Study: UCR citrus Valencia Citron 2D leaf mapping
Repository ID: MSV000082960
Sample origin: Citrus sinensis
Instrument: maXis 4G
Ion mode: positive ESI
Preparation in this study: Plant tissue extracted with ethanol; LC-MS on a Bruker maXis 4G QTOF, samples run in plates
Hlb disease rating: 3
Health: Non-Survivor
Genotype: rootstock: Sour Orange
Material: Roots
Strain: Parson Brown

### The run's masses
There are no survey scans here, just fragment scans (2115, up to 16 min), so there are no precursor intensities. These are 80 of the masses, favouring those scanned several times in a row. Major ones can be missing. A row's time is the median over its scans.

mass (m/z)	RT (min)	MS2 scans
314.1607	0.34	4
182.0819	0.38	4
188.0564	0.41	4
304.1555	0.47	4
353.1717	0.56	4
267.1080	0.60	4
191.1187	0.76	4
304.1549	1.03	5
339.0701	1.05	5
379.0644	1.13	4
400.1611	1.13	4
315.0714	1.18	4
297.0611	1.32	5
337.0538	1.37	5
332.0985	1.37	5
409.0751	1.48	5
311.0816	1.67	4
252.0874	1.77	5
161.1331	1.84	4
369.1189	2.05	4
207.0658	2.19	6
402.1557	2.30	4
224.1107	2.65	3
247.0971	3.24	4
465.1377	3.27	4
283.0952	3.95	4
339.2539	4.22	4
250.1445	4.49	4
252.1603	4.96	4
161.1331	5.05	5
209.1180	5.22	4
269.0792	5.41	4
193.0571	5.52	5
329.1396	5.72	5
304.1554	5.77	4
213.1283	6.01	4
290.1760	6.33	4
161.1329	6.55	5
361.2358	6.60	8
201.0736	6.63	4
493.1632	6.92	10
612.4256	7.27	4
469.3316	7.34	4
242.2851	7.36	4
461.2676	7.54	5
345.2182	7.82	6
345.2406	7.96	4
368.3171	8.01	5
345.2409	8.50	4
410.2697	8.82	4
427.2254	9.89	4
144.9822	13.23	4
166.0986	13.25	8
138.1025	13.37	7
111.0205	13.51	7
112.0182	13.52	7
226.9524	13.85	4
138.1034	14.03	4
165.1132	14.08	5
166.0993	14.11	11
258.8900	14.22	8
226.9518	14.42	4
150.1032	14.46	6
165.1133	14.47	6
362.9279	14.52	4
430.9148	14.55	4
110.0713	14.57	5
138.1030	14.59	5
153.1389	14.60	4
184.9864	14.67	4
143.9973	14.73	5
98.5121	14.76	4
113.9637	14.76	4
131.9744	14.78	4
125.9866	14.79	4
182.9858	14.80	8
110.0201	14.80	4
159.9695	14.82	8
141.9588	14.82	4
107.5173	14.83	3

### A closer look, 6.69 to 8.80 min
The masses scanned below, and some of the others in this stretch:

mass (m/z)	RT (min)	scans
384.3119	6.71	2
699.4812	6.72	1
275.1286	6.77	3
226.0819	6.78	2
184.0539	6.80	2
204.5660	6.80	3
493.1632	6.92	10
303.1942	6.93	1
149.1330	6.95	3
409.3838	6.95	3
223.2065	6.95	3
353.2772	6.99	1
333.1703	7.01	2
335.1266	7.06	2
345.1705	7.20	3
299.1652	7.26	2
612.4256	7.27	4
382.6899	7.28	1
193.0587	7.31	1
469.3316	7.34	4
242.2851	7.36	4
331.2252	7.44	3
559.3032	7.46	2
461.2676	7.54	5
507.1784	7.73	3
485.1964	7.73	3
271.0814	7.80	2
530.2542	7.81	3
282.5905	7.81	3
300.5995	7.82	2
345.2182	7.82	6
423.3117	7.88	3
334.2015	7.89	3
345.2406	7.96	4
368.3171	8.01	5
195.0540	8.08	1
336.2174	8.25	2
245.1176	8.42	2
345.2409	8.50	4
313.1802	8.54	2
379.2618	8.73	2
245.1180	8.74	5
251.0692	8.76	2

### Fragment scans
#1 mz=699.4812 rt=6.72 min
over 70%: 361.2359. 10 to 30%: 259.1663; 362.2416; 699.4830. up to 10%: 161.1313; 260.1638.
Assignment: Ion formula probably C40H68NaO8+. Estimated probability 0.85.
Fragment ions:
  259.1663 = C15H24NaO2+
  699.4830 = precursor

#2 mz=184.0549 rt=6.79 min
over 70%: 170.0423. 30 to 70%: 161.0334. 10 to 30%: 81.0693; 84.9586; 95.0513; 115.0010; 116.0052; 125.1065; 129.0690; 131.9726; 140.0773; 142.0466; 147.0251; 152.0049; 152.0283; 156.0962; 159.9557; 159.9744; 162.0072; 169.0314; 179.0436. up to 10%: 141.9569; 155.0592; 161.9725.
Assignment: Neutral losses: CH4O to 152.0283.

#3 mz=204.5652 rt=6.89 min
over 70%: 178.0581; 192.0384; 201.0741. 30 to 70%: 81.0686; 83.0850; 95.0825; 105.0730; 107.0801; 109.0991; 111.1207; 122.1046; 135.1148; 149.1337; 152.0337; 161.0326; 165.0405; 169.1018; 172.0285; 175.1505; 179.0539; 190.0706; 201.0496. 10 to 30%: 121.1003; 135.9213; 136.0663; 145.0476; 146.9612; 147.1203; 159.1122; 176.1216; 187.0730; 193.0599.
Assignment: Unassigned.

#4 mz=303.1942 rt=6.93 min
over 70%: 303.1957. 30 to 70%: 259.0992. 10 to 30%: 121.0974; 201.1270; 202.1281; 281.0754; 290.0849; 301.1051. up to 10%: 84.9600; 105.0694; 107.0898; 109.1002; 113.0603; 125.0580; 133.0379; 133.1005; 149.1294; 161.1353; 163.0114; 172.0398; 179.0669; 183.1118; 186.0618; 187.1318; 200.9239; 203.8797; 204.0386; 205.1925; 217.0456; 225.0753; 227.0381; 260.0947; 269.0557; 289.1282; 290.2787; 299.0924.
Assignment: Ion formula probably C17H28NaO3+. This scan alone may not settle the call.

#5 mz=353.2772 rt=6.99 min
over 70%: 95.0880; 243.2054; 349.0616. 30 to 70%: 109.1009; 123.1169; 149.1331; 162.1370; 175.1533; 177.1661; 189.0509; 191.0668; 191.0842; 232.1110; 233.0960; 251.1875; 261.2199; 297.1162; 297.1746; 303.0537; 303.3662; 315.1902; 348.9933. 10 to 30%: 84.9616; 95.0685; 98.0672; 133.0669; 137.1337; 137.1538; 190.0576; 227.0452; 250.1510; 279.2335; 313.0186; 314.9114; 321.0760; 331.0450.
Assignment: By mass alone: 149.1331 C11H17+, 137.1337 C10H17+, 123.1169 C9H15+, 109.1009 C8H13+.

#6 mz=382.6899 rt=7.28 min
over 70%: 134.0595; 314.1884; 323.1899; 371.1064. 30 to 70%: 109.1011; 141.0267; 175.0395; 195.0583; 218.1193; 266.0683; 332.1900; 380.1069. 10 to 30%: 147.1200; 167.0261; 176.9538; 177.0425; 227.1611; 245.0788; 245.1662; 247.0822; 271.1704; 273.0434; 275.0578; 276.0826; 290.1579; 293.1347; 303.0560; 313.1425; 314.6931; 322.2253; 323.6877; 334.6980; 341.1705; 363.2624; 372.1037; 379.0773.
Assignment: By mass alone: 109.1011 C8H13+.

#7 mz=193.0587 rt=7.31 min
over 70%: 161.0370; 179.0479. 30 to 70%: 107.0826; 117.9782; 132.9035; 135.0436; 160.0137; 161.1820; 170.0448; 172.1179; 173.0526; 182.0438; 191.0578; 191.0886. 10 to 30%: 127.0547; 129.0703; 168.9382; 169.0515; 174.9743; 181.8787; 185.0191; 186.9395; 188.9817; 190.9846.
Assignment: Neutral losses: HF to 173.0526.

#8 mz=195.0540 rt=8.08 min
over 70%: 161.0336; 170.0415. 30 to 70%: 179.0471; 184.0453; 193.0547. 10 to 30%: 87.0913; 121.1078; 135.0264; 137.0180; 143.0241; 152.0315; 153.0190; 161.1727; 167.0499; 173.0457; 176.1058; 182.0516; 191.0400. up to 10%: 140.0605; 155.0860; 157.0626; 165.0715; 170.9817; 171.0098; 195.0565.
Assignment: By mass alone: 87.0913 C4H11N2+.

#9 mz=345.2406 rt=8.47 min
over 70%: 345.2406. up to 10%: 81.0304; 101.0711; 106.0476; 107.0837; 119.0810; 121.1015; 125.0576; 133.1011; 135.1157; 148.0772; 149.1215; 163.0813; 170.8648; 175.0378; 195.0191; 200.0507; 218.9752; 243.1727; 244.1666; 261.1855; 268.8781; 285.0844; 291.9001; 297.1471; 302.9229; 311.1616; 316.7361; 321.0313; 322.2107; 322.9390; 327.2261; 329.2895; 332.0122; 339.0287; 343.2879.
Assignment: Ion formula probably C22H33O3+. This scan alone may not settle the call.

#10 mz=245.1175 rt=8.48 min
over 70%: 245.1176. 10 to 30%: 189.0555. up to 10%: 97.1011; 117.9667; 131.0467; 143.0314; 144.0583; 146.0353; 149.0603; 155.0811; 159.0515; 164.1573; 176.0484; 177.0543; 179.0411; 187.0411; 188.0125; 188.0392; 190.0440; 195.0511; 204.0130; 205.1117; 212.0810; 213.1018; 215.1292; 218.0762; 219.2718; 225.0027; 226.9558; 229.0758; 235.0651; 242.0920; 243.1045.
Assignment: Ion formula probably C15H17O3+.

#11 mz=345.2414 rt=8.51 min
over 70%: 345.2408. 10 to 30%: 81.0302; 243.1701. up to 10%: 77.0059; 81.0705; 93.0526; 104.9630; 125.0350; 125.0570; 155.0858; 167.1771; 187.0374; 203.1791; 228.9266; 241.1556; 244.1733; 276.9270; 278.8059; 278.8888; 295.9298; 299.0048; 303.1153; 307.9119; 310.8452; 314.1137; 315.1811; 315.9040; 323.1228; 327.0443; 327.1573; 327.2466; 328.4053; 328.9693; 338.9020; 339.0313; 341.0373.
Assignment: Ion formula probably C22H33O3+. This scan alone may not settle the call.

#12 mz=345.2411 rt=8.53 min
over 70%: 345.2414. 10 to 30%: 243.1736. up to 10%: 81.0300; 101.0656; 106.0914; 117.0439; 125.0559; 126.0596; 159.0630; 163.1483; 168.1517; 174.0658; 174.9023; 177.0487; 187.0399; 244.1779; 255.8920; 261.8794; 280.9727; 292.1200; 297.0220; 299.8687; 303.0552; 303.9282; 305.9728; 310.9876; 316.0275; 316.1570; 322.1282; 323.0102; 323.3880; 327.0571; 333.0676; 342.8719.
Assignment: Ion formula probably C22H33O3+. This scan alone may not settle the call.

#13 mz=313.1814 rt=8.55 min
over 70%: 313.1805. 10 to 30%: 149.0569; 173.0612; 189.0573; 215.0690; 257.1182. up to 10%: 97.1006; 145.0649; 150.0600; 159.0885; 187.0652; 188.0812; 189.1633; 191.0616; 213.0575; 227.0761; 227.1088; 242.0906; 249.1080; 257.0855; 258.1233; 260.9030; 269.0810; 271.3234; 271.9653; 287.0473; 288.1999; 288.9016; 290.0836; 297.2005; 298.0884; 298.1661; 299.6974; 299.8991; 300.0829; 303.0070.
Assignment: The ion is C20H25O3+. This scan alone may not settle the call.

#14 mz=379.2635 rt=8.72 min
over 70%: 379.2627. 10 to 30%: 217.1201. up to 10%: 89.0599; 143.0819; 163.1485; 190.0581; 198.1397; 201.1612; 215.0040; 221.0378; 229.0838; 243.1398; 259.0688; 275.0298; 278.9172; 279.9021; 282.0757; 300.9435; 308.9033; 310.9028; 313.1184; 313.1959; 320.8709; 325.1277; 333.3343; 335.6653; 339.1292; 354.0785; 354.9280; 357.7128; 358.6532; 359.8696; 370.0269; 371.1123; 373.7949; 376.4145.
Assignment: Ion formula probably C24H36NaO2+. This ion alone may not settle the call.

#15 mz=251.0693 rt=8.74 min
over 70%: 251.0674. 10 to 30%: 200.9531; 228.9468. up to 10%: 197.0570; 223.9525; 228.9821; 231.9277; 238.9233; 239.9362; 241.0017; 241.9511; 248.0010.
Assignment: The ion is C14H12NaO3+. This ion alone may not settle the call.

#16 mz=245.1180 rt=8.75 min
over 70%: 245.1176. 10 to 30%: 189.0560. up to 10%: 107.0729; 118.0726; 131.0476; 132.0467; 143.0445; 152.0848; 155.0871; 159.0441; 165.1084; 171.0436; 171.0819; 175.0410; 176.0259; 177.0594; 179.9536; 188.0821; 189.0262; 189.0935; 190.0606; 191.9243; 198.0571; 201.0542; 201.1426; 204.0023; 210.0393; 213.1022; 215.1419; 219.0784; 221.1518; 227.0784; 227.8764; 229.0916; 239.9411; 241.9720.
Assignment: The ion is C15H17O3+.

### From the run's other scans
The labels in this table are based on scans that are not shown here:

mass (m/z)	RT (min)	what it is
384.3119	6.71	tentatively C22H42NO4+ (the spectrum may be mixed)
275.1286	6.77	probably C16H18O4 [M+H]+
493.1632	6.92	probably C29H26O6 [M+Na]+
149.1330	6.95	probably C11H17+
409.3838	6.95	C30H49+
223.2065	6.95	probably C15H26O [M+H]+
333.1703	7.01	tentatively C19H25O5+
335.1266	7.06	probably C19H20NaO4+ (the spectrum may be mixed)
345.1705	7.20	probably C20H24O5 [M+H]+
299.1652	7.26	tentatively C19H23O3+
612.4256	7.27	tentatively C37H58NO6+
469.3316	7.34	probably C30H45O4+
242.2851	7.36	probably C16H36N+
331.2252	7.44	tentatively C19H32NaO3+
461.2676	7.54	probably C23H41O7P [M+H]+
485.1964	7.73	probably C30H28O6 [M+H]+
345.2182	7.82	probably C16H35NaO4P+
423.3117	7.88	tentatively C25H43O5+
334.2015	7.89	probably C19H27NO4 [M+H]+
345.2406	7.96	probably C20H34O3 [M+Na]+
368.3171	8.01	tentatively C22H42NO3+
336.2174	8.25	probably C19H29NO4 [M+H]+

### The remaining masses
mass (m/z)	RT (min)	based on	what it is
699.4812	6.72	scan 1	tentatively C40H68NaO8+
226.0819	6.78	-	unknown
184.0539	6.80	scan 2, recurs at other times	unknown (perhaps background, or a peak's tail)
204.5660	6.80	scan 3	unknown
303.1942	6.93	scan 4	tentatively C17H28NaO3+
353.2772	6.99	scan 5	unknown
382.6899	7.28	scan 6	unknown
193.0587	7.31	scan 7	unknown
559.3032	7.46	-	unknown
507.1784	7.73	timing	probably [M+Na]+ of the molecule that gives 485.1964 (C30H28O6)
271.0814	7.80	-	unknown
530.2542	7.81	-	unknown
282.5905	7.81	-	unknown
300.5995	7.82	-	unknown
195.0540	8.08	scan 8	unknown
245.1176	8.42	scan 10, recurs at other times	tentatively C15H17O3+ (perhaps background, or a peak's tail)
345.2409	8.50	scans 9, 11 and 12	tentatively C22H33O3+
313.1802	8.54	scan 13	probably C20H25O3+
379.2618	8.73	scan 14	tentatively C24H36NaO2+
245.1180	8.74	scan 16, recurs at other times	probably C15H17O3+ (perhaps background, or a peak's tail)
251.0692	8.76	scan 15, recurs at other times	probably C14H12NaO3+ (perhaps background, or a peak's tail)

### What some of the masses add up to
- At 7.73 min, 2 masses probably come from one molecule, C30H28O6: 485.1964 [M+H]+ and 507.1784 [M+Na]+.